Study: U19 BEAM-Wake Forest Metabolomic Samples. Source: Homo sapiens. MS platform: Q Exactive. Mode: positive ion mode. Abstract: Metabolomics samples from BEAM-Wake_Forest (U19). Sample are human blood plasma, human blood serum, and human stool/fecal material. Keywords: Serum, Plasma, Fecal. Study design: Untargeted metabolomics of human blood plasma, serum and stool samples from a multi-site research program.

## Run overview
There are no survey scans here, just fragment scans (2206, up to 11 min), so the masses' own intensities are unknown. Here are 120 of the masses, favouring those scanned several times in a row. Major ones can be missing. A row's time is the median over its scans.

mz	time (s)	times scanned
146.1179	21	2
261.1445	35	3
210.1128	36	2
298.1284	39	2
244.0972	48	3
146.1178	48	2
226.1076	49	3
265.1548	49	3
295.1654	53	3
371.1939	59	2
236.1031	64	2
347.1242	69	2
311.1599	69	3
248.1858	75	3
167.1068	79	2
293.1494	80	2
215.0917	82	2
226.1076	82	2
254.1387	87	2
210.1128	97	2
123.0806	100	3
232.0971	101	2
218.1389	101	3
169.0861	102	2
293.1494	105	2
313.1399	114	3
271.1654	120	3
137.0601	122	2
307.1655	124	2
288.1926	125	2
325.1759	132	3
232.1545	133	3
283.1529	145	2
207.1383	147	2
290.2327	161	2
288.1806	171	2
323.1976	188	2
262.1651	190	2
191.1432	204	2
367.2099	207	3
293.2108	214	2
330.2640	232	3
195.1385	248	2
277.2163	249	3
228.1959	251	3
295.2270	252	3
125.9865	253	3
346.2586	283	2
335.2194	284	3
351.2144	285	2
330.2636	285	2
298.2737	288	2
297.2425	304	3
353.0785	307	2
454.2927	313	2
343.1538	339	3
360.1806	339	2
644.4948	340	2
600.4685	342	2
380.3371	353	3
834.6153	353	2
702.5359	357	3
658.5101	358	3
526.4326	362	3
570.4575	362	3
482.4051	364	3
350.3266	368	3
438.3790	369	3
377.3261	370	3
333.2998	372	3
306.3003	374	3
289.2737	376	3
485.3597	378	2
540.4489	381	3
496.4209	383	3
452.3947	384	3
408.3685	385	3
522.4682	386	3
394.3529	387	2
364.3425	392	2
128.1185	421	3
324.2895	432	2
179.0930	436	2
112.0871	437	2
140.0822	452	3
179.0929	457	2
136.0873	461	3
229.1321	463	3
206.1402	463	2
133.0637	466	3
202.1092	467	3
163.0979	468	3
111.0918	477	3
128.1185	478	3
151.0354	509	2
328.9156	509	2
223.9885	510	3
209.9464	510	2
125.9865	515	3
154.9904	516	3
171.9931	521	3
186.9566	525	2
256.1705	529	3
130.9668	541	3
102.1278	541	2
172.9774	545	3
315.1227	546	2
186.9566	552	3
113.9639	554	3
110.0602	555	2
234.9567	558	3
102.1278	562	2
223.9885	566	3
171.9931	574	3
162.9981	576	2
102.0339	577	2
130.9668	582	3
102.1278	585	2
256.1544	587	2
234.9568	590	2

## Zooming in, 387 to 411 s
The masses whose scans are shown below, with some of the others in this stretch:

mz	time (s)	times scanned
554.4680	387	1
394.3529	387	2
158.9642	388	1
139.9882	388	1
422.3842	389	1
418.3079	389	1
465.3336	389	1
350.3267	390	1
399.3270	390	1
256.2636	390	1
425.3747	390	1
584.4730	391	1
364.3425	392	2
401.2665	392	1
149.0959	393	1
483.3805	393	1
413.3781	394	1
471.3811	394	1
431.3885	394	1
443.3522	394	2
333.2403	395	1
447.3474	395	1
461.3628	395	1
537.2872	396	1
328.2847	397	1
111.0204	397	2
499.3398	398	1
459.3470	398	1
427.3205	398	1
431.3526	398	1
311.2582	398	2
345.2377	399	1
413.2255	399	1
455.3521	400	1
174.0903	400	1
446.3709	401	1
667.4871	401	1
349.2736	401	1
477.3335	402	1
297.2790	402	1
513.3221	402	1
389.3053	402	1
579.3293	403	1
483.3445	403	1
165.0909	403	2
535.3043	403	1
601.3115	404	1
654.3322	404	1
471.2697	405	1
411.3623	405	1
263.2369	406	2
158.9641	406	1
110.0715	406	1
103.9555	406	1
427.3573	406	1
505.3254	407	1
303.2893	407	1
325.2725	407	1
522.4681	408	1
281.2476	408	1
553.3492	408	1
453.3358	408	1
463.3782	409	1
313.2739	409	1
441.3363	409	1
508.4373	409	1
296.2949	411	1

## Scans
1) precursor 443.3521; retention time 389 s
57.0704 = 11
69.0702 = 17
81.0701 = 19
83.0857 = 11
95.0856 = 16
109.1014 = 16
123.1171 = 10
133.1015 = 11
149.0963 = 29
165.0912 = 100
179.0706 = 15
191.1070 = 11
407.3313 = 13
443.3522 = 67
The ion is C29H47O3+. Confidence 1.00. Likely class: Prenol lipids.
Fragment ions: 57.0704 = C4H9+; 69.0702 = C5H9+; 81.0701 = C6H9+; 83.0857 = C6H11+; 95.0856 = C7H11+; 109.1014 = C8H13+; 123.1171 = C9H15+; 133.1015 = C10H13+; 149.0963 = C10H13O+; 165.0912 = C10H13O2+; 179.0706 = C10H11O3+; 191.1070 = C12H15O2+; 407.3313 = C29H43O+ loss of 2 H2O; 443.3522 = precursor

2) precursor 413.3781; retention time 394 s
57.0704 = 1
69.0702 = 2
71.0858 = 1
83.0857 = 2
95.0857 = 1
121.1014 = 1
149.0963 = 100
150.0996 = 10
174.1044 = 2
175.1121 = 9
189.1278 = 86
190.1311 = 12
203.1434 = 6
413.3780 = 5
[M+H-H2O]+ of C29H50O2; a weak lead is alpha-Tocopherol, Cc1c(C)c2c(c(C)c1O)CCC(C)(CCCC(C)CCCC(C)CCCC(C)C)O2 or something close to it. Confidence 0.61. Likely class: Prenol lipids.
Fragment ions: 149.0963 = C10H13O+; 175.1121 = C12H15O+; 189.1278 = C13H17O+; 203.1434 = C14H19O+; 413.3780 = precursor

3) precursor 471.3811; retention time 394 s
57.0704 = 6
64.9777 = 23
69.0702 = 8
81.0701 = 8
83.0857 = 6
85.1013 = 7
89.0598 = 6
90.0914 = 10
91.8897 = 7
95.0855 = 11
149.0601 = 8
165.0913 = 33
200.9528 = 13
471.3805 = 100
Fragments with one fitting formula: 165.0913 C10H13O2+, 95.0855 C7H11+, 90.0914 C4H12NO+, 89.0598 C4H9O2+, 85.1013 C6H13+, 83.0857 C6H11+, 81.0701 C6H9+, 69.0702 C5H9+, 57.0704 C4H9+.

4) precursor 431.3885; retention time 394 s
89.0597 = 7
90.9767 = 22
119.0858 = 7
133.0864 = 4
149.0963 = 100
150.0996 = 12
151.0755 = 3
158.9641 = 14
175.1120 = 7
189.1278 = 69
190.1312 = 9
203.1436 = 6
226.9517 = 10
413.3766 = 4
Elutes with scan 2, and the two masses fit one molecule, C29H50O2, as [M+H-H2O]+ there and [M+H]+ here. That would make the ion C29H51O2+.
Fragment ions: 119.0858 = C9H11+; 149.0963 = C10H13O+; 175.1120 = C12H15O+; 189.1278 = C13H17O+; 203.1436 = C14H19O+
Possible structures for C29H50O2 [M+H]+ (probability): alpha-Tocopherol, Cc1c(C)c2c(c(C)c1O)CCC(C)(CCCC(C)CCCC(C)CCCC(C)C)O2: 0.11; Cc1c(C)c2c(c(C)c1O)CC(C)(CCCC(C)CCCC(C)CCCC(C)C)OC2: 0.05; COc1cc2c(c(C)c1C)OC(C)(CCCC(C)CCCC(C)CCCC(C)C)CC2: 0.04; not listed: 0.80

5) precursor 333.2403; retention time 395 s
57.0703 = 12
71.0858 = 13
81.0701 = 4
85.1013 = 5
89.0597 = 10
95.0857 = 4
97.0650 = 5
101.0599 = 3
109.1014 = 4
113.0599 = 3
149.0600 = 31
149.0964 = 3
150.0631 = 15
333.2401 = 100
Tentative composition C19H34NaO3+. Another ion of the same compound would help confirm this. Confidence 0.72.
Fragment ions: 57.0703 = C4H9+; 71.0858 = C5H11+; 81.0701 = C6H9+; 85.1013 = C6H13+; 95.0857 = C7H11+; 97.0650 = C6H9O+; 101.0599 = C5H9O2+; 109.1014 = C8H13+; 113.0599 = C6H9O2+; 149.0964 = C10H13O+; 333.2401 = precursor

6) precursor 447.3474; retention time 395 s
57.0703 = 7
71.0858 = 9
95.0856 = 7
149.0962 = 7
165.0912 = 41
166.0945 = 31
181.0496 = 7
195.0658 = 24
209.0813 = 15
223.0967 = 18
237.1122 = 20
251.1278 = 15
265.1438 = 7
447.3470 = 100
The ion is C28H47O4+. Confidence 0.93.
Fragment ions: 57.0703 = C4H9+; 71.0858 = C5H11+; 95.0856 = C7H11+; 149.0962 = C10H13O+; 165.0912 = C10H13O2+; 181.0496 = C9H9O4+; 195.0658 = C10H11O4+; 209.0813 = C11H13O4+; 223.0967 = C12H15O4+; 237.1122 = C13H17O4+; 251.1278 = C14H19O4+ loss of C14H28; 265.1438 = C15H21O4+ loss of C13H26; 447.3470 = precursor

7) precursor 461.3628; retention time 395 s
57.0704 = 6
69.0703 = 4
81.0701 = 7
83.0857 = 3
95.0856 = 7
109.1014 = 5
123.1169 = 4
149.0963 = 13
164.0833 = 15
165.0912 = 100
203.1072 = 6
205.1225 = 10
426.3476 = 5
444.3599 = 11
The ion is C29H49O4+. Confidence 1.00. Likely class: Prenol lipids.
Fragment ions: 57.0704 = C4H9+; 81.0701 = C6H9+; 95.0856 = C7H11+; 109.1014 = C8H13+; 149.0963 = C10H13O+; 164.0833 = C10H12O2+•; 165.0912 = C10H13O2+; 203.1072 = C13H15O2+; 205.1225 = C13H17O2+; 444.3599 = C29H48O3+•

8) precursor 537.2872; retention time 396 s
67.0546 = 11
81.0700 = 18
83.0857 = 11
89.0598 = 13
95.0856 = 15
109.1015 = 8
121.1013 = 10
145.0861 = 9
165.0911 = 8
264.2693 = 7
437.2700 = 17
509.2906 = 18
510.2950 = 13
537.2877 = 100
Tentative composition C33H37N4O3+. A better scan would help confirm this. Confidence 0.78.
Fragment ions: 67.0546 = C5H7+; 81.0700 = C6H9+; 83.0857 = C6H11+; 95.0856 = C7H11+; 109.1015 = C8H13+; 121.1013 = C9H13+; 145.0861 = C7H13O3+; 165.0911 = C10H13O2+; 437.2700 = C29H33N4+ loss of C4H4O3; 509.2906 = C32H37N4O2+ loss of CO; 537.2877 = precursor
Possible structures for C33H36N4O3 [M+H]+ (probability): C=Cc1c(C)c2cc3nc(c(C)c4nc(cc5[nH]c(cc1[nH]2)c(C)c5CC)C(C)=C4)C(CCC(=O)OC=O)C3C: 0.14; C=Cc1c2[nH]c(c1C)C=C1NC(=C3c4[nH]c(c(C)c4C(=O)C3C(=O)O)C=c3[nH]c(c(C)c3CC)=C2)C(CC)C1C: 0.04; C=Cc1c2[nH]c(c1C)C=C1NC(=C3CC(=O)OC(=O)c4c3[nH]c(c4C)C=c3[nH]c(c(C)c3CC)=C2)C(CC)C1C: 0.03; not listed: 0.79

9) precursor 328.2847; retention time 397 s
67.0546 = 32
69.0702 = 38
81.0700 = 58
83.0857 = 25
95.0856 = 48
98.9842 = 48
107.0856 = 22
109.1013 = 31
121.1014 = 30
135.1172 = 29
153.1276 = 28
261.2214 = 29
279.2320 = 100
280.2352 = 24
Tentatively the lipid FA 18:2;O methyl ester (C19H34O3, [M+NH4]+). Confidence 0.57.
Fragment ions: 67.0546 = C5H7+; 69.0702 = C5H9+; 81.0700 = C6H9+; 83.0857 = C6H11+; 95.0856 = C7H11+; 107.0856 = C8H11+; 109.1013 = C8H13+; 121.1014 = C9H13+; 135.1172 = C10H15+; 153.1276 = C10H17O+ loss of C9H21NO2; 261.2214 = C18H29O+; 279.2320 = C18H31O2+

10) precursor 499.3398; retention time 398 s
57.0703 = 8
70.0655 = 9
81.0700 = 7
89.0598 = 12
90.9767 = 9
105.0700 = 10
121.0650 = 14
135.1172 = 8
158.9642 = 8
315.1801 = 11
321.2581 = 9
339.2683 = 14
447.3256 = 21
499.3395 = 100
Fragments with one fitting formula: 135.1172 C10H15+, 121.0650 C8H9O+, 105.0700 C8H9+, 89.0598 C4H9O2+, 81.0700 C6H9+, 70.0655 C4H8N+, 57.0703 C4H9+.

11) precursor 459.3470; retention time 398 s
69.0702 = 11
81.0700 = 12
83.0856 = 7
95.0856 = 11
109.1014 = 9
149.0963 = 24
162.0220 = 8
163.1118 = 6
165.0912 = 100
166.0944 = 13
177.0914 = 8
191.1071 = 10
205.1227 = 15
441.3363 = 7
The ion is C29H47O4+. Confidence 1.00. Likely class: Prenol lipids.
Fragment ions: 69.0702 = C5H9+; 81.0700 = C6H9+; 83.0856 = C6H11+; 95.0856 = C7H11+; 109.1014 = C8H13+; 149.0963 = C10H13O+; 163.1118 = C11H15O+; 165.0912 = C10H13O2+; 177.0914 = C11H13O2+; 191.1071 = C12H15O2+; 205.1227 = C13H17O2+; 441.3363 = C29H45O3+ loss of H2O

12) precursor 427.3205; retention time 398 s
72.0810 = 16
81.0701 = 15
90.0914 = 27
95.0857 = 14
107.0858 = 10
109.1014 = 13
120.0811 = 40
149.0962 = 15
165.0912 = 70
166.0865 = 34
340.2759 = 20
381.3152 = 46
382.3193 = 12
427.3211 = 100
Mass differences fit CH2O2 to 381.3152. Fragments with one fitting formula: 166.0865 C9H12NO2+, 149.0962 C10H13O+, 120.0811 C8H10N+, 109.1014 C8H13+, 107.0858 C8H11+, 95.0857 C7H11+, 90.0914 C4H12NO+, 81.0701 C6H9+, 72.0810 C4H10N+.

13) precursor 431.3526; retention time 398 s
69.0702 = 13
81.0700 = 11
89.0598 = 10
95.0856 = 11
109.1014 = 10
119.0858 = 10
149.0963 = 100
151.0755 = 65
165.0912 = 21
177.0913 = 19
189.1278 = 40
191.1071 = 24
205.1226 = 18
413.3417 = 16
The ion is C28H47O3+. Confidence 0.93.
Fragment ions: 69.0702 = C5H9+; 81.0700 = C6H9+; 95.0856 = C7H11+; 109.1014 = C8H13+; 119.0858 = C9H11+; 149.0963 = C10H13O+; 151.0755 = C9H11O2+; 165.0912 = C10H13O2+; 177.0913 = C11H13O2+; 189.1278 = C13H17O+; 191.1071 = C12H15O2+; 205.1226 = C13H17O2+; 413.3417 = C28H45O2+ loss of H2O

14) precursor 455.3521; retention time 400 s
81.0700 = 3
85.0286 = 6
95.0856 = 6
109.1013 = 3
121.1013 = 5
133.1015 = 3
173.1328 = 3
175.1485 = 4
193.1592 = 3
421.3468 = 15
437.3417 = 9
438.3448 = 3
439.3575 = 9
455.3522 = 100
The ion is C30H47O3+. Confidence 1.00. Likely class: Prenol lipids.
Fragment ions: 81.0700 = C6H9+; 85.0286 = C4H5O2+; 95.0856 = C7H11+; 109.1013 = C8H13+; 121.1013 = C9H13+; 133.1015 = C10H13+; 173.1328 = C13H17+; 175.1485 = C13H19+; 193.1592 = C13H21O+; 437.3417 = C30H45O2+ loss of H2O; 455.3522 = precursor

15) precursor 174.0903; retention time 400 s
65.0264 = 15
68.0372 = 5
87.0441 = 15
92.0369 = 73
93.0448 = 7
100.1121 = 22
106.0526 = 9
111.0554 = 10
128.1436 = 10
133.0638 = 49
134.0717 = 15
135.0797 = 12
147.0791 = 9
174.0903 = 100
Mass differences fit HCN to 147.0791. Fragments with one fitting formula: 134.0717 C7H8N3+, 100.1121 C6H14N+.

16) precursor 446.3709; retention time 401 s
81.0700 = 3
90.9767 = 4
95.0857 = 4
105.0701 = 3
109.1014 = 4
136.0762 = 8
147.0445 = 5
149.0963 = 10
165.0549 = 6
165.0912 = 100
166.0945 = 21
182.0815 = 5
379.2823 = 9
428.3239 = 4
Ion C29H49O3+, likely [M+H]+ of C29H48O3; structure open. What was isolated is the M+1 isotope of that ion. Confidence 0.83.

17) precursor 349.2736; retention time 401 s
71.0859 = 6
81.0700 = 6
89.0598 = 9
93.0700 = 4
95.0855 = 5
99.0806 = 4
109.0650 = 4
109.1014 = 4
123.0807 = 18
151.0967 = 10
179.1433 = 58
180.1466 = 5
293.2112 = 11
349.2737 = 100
The ion is C22H37O3+. Confidence 0.99.
Fragment ions: 71.0859 = C5H11+; 81.0700 = C6H9+; 93.0700 = C7H9+; 95.0855 = C7H11+; 99.0806 = C6H11O+; 109.0650 = C7H9O+; 109.1014 = C8H13+; 123.0807 = C8H11O+; 179.1433 = C12H19O+ loss of C10H18O2; 293.2112 = C18H29O3+ loss of C4H8; 349.2737 = precursor

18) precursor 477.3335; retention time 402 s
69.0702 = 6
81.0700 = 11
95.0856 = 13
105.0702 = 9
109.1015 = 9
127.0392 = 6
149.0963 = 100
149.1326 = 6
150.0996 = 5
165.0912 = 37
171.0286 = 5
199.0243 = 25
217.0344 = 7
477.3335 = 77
Ion C30H46NaO3+, likely [M+Na]+ of C30H46O3; structure open. Another ion of the same compound would help confirm this. Confidence 0.79.
Fragment ions: 69.0702 = C5H9+; 81.0700 = C6H9+; 95.0856 = C7H11+; 105.0702 = C8H9+; 109.1015 = C8H13+; 127.0392 = C6H7O3+; 149.0963 = C10H13O+; 149.1326 = C11H17+; 165.0912 = C10H13O2+; 477.3335 = precursor

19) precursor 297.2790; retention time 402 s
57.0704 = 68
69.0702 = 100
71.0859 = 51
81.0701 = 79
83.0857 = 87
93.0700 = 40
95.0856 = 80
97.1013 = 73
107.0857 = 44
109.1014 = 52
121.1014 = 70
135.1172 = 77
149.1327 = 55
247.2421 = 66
Tentatively the lipid FA 18:1 methyl ester (C19H36O2, [M+H]+). Confidence 0.65.
Fragment ions: 57.0704 = C4H9+; 69.0702 = C5H9+; 71.0859 = C5H11+; 81.0701 = C6H9+; 83.0857 = C6H11+; 93.0700 = C7H9+; 95.0856 = C7H11+; 97.1013 = C7H13+; 107.0857 = C8H11+; 109.1014 = C8H13+ loss of C11H24O2; 121.1014 = C9H13+; 135.1172 = C10H15+; 149.1327 = C11H17+; 247.2421 = C18H31+

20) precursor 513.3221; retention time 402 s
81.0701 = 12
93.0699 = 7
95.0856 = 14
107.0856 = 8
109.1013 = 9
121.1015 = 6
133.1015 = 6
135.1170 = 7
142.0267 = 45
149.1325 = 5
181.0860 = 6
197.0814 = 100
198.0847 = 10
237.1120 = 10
Tentative composition C31H45O6+. A better scan would help confirm this. Confidence 0.73.
Fragment ions: 81.0701 = C6H9+; 93.0699 = C7H9+; 95.0856 = C7H11+; 107.0856 = C8H11+; 109.1013 = C8H13+; 121.1015 = C9H13+; 133.1015 = C10H13+; 135.1170 = C10H15+; 142.0267 = C6H6O4+•; 149.1325 = C11H17+; 181.0860 = C10H13O3+; 197.0814 = C10H13O4+; 237.1120 = C13H17O4+

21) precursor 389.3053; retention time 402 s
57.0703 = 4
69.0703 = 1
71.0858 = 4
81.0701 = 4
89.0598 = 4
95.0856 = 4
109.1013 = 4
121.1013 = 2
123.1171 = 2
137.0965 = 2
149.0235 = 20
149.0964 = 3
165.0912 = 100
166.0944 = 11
Ion C25H41O3+, likely [M+H]+ of C25H40O3; structure open. Confidence 0.89. Likely class: Benzopyrans.
Fragment ions: 95.0856 = C7H11+; 149.0235 = C8H5O3+; 165.0912 = C10H13O2+
Possible structures for C25H40O3 [M+H]+ (probability): CC(=O)C(C)CCCC(C)CCCC1(C)CCc2c(C)c(O)c(C)c(C)c2O1: 0.45; CCCCCCCCCCC1(C)CCc2c(C)c(OC(C)=O)c(C)c(C)c2O1: 0.04; Cc1c(C)c2c(c(C)c1O)CCC(C)(CCCC(C)CCCC(C)CC=O)O2 (in silico): 0.03; not listed: 0.48

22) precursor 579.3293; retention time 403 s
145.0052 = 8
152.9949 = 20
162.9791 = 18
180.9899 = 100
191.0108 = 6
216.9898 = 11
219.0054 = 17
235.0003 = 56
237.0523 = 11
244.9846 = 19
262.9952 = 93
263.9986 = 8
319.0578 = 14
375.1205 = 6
Tentative composition C28H52O10P+. Confidence 0.67.
Fragment ions: 145.0052 = C5H6O3P+; 152.9949 = C3H6O5P+; 162.9791 = C4H4O5P+; 180.9899 = C4H6O6P+; 191.0108 = C6H8O5P+; 216.9898 = C7H6O6P+; 219.0054 = C7H8O6P+; 235.0003 = C7H8O7P+; 237.0523 = C8H14O6P+; 244.9846 = C8H6O7P+; 262.9952 = C8H8O8P+

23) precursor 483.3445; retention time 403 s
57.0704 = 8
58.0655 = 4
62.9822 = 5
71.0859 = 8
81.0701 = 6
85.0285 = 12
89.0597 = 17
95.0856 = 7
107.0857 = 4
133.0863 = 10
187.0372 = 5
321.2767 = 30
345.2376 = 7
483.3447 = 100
Fragments with one fitting formula: 133.0863 C6H13O3+, 107.0857 C8H11+, 95.0856 C7H11+, 89.0597 C4H9O2+, 85.0285 C4H5O2+, 81.0701 C6H9+, 71.0859 C5H11+, 58.0655 C3H8N+, 57.0704 C4H9+.

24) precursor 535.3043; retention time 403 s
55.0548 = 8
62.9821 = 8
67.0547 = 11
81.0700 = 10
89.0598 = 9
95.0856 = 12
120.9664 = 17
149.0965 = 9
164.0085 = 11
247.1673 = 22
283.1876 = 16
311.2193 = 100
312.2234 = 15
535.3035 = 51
Tentative composition C31H44NaO6+. Another ion of the same compound would help confirm this. Confidence 0.63.
Fragment ions: 55.0548 = C4H7+; 67.0547 = C5H7+; 81.0700 = C6H9+; 95.0856 = C7H11+; 149.0965 = C10H13O+; 164.0085 = C6H5NaO4+•; 247.1673 = C14H24NaO2+; 283.1876 = C14H28NaO4+; 311.2193 = C16H32NaO4+; 535.3035 = precursor

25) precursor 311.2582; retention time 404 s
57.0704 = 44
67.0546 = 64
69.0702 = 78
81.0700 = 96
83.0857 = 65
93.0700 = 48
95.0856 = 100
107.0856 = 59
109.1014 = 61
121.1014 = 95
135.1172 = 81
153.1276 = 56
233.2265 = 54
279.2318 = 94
Appears at about the same time as scan 9, and the two masses fit one molecule, C19H34O3, as [M+NH4]+ there and [M+H]+ here. The ion is then C19H35O3+.
Fragment ions: 57.0704 = C4H9+; 67.0546 = C5H7+; 69.0702 = C5H9+; 81.0700 = C6H9+; 83.0857 = C6H11+; 93.0700 = C7H9+; 95.0856 = C7H11+; 107.0856 = C8H11+; 109.1014 = C8H13+; 121.1014 = C9H13+ loss of C10H22O3; 135.1172 = C10H15+ loss of C9H20O3; 153.1276 = C10H17O+ loss of C9H18O2; 233.2265 = C17H29+ loss of C2H6O3; 279.2318 = C18H31O2+ loss of CH4O

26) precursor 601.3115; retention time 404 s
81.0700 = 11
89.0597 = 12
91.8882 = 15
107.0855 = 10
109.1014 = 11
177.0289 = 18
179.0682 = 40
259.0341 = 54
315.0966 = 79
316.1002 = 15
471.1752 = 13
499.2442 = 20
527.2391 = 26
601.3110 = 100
Tentative composition C28H51NaO10P+. Confidence 0.73.
Fragment ions: 81.0700 = C6H9+; 89.0597 = C4H9O2+; 107.0855 = C8H11+; 109.1014 = C8H13+; 177.0289 = C4H11NaO4P+; 179.0682 = C8H12NaO3+; 259.0341 = C8H13NaO6P+; 315.0966 = C12H21NaO6P+; 471.1752 = C20H33NaO9P+ loss of C8H18O; 499.2442 = C23H41NaO8P+ loss of C5H10O2; 527.2391 = C24H41NaO9P+ loss of C4H10O; 601.3110 = precursor

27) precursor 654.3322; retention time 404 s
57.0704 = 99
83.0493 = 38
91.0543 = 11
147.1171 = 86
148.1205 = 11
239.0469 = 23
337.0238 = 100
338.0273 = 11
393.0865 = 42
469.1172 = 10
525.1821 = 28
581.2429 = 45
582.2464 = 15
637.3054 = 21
Tentative composition C33H54NO8P2+. Confidence 0.79.
Fragment ions: 57.0704 = C4H9+; 83.0493 = C5H7O+; 91.0543 = C7H7+; 147.1171 = C11H15+; 239.0469 = C11H12O4P+; 337.0238 = C11H15O8P2+; 393.0865 = C15H23O8P2+; 469.1172 = C21H27O8P2+ loss of C12H27N; 525.1821 = C25H35O8P2+ loss of C8H19N; 581.2429 = C29H43O8P2+ loss of C4H11N; 637.3054 = C33H51O8P2+ loss of NH3
Possible structures for C33H50O8P2 [M+NH4]+ (probability): CC(C)(C)c1ccc(OP2(=O)OCC3(CO2)COP(=O)(Oc2ccc(C(C)(C)C)cc2C(C)(C)C)OC3)c(C(C)(C)C)c1: 0.51; not listed: 0.49

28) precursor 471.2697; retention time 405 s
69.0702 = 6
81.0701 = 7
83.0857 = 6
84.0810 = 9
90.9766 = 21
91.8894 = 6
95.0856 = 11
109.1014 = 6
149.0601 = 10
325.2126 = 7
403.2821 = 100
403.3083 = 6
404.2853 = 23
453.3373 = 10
Fragments with one fitting formula: 109.1014 C8H13+, 95.0856 C7H11+, 84.0810 C5H10N+, 83.0857 C6H11+, 81.0701 C6H9+, 69.0702 C5H9+.

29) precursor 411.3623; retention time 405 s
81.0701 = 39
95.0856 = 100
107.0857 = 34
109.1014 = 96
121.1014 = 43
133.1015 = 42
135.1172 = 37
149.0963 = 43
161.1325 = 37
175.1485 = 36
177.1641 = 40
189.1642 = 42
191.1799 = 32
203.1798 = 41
The ion is C29H47O+. Confidence 0.99.
Fragment ions: 81.0701 = C6H9+; 95.0856 = C7H11+; 107.0857 = C8H11+; 109.1014 = C8H13+; 121.1014 = C9H13+; 133.1015 = C10H13+; 135.1172 = C10H15+; 149.0963 = C10H13O+; 161.1325 = C12H17+; 175.1485 = C13H19+; 177.1641 = C13H21+; 189.1642 = C14H21+; 191.1799 = C14H23+; 203.1798 = C15H23+

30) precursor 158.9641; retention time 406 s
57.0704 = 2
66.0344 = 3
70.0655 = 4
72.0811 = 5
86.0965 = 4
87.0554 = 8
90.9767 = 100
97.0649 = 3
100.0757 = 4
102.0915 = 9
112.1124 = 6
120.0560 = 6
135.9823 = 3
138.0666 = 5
Unknown.

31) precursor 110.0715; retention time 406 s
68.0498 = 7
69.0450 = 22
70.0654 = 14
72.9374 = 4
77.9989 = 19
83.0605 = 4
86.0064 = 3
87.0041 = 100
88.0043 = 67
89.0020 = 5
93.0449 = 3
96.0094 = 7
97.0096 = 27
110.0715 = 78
The ion is C5H8N3+. A better scan would help confirm this. Much of the strong signal is not assigned to this ion.

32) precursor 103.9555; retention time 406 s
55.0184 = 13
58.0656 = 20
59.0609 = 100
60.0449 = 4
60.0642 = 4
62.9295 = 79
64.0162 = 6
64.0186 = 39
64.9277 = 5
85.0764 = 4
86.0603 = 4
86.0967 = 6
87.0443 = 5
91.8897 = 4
Not annotated.

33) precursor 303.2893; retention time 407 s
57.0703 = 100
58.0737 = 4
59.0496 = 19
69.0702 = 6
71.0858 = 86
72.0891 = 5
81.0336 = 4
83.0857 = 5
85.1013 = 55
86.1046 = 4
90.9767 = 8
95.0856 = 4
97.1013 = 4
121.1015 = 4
Ion C18H39O3+, likely [M+H]+ of C18H38O3; structure open. Confidence 0.92.
Fragment ions: 57.0703 = C4H9+; 59.0496 = C3H7O+; 69.0702 = C5H9+; 71.0858 = C5H11+; 83.0857 = C6H11+; 85.1013 = C6H13+; 95.0856 = C7H11+; 97.1013 = C7H13+

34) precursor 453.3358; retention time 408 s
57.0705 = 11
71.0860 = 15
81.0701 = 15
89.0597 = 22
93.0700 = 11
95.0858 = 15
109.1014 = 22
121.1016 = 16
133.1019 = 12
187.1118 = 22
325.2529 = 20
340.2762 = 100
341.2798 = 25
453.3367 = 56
The ion is C30H45O3+. Confidence 0.96.
Fragment ions: 57.0705 = C4H9+; 71.0860 = C5H11+; 81.0701 = C6H9+; 93.0700 = C7H9+; 95.0858 = C7H11+; 109.1014 = C8H13+; 121.1016 = C9H13+; 133.1019 = C10H13+; 187.1118 = C13H15O+; 325.2529 = C23H33O+ loss of C7H12O2; 340.2762 = C24H36O+•; 453.3367 = precursor

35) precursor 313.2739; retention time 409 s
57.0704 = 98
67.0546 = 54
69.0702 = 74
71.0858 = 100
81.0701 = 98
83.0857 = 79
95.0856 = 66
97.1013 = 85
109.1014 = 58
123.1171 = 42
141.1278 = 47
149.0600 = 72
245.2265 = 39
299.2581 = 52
The ion is C19H37O3+. Confidence 1.00. Likely class: Fatty Acyls.
Fragment ions: 57.0704 = C4H9+; 67.0546 = C5H7+; 69.0702 = C5H9+; 71.0858 = C5H11+; 81.0701 = C6H9+; 83.0857 = C6H11+; 95.0856 = C7H11+; 97.1013 = C7H13+; 109.1014 = C8H13+; 123.1171 = C9H15+ loss of C10H22O3; 141.1278 = C9H17O+ loss of C10H20O2; 245.2265 = C18H29+; 299.2581 = C18H35O3+ loss of CH2

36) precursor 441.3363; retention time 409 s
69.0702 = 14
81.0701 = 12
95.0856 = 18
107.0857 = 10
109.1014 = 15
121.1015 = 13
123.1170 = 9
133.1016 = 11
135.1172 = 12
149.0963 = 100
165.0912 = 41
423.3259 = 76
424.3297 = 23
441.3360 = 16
The ion is C29H45O3+. Confidence 1.00.
Fragment ions: 69.0702 = C5H9+; 81.0701 = C6H9+; 95.0856 = C7H11+; 107.0857 = C8H11+; 109.1014 = C8H13+; 121.1015 = C9H13+; 123.1170 = C9H15+; 133.1016 = C10H13+; 135.1172 = C10H15+; 149.0963 = C10H13O+; 165.0912 = C10H13O2+; 423.3259 = C29H43O2+ loss of H2O; 441.3360 = precursor

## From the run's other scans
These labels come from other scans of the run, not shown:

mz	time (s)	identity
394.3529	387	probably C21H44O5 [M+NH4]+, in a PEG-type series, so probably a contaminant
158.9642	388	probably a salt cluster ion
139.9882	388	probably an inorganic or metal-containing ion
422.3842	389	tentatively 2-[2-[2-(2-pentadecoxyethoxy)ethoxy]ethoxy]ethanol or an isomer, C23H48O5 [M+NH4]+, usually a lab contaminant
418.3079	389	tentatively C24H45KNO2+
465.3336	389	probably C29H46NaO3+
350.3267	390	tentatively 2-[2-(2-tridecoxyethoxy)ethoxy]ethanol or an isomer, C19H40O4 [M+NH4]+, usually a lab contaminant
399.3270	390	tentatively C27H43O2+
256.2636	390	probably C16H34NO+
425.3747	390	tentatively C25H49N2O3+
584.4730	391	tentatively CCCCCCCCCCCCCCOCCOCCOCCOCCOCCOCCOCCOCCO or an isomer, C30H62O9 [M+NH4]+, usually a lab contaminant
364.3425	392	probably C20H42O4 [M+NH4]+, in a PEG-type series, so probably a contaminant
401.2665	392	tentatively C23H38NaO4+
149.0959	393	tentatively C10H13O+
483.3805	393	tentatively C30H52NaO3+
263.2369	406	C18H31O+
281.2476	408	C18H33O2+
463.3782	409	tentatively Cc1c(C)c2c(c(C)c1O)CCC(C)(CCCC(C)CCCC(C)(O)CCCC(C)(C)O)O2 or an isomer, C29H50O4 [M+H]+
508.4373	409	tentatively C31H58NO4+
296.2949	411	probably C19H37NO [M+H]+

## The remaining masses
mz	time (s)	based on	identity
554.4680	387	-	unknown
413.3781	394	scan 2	tentatively alpha-Tocopherol or an isomer, C29H50O2 [M+H-H2O]+
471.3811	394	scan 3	unknown
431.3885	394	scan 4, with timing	probably [M+H]+ of the molecule that gives 413.3781 (tentatively alpha-Tocopherol or an isomer)
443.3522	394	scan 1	C29H47O3+
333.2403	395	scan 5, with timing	probably [M+Na]+ of the molecule that gives 328.2847 (tentatively FA 18:2;O methyl ester)
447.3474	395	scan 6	C28H47O4+
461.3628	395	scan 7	C29H49O4+
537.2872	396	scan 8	tentatively C33H37N4O3+
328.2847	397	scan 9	tentatively FA 18:2;O methyl ester, C19H34O3 [M+NH4]+
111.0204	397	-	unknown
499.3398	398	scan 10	unknown
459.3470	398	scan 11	C29H47O4+
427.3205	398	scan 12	unknown
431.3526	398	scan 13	C28H47O3+
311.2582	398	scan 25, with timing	probably [M+H]+ of the molecule that gives 328.2847 (tentatively FA 18:2;O methyl ester)
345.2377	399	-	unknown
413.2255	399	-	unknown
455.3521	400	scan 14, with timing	probably [M+H]+ of the molecule that gives 477.3335 (C30H46O3)
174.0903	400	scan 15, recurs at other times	unknown (perhaps background, or a peak's tail)
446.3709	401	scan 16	perhaps an isotope peak of C29H49O3+
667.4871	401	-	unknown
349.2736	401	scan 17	C22H37O3+
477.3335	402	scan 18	probably C30H46O3 [M+Na]+
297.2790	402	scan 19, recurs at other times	tentatively FA 18:1 methyl ester, C19H36O2 [M+H]+ (perhaps background, or a peak's tail)
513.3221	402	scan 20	tentatively C31H45O6+
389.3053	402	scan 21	probably C25H40O3 [M+H]+
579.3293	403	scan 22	tentatively C28H52O10P+
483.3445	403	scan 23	unknown
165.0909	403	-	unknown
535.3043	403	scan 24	tentatively C31H44NaO6+
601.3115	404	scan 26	tentatively C28H51NaO10P+
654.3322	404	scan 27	tentatively C33H54NO8P2+
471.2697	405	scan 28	unknown
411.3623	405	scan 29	C29H47O+
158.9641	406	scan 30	unknown
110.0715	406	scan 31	probably C5H8N3+ (the spectrum may be mixed)
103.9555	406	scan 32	unknown
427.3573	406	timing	probably [M+H-2H2O]+ of the molecule that gives 463.3782 (C29H50O4)
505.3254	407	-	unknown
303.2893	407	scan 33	probably C18H38O3 [M+H]+
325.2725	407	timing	probably [M+Na]+ of the molecule that gives 303.2893 (C18H38O3)
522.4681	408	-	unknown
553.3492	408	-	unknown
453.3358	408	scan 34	C30H45O3+
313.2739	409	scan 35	C19H37O3+
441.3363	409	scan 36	C29H45O3+

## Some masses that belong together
- At 394 s, 2 masses probably come from one molecule, tentatively alpha-Tocopherol or an isomer (C29H50O2): 413.3781 [M+H-H2O]+ and 431.3885 [M+H]+.
- At 397 s, 3 masses probably come from one molecule, tentatively FA 18:2;O methyl ester (C19H34O3): 328.2847 [M+NH4]+, 311.2582 [M+H]+ and 333.2403 [M+Na]+.
- At 402 s, 2 masses probably come from one molecule, C30H46O3: 477.3335 [M+Na]+ and 455.3521 [M+H]+.
- At 407 s, 2 masses probably come from one molecule, C18H38O3: 303.2893 [M+H]+ and 325.2725 [M+Na]+.
- At 409 s, 2 masses probably come from one molecule, tentatively Cc1c(C)c2c(c(C)c1O)CCC(C)(CCCC(C)CCCC(C)(O)CCCC(C)(C)O)O2 or an isomer (C29H50O4): 463.3782 [M+H]+ and 427.3573 [M+H-2H2O]+.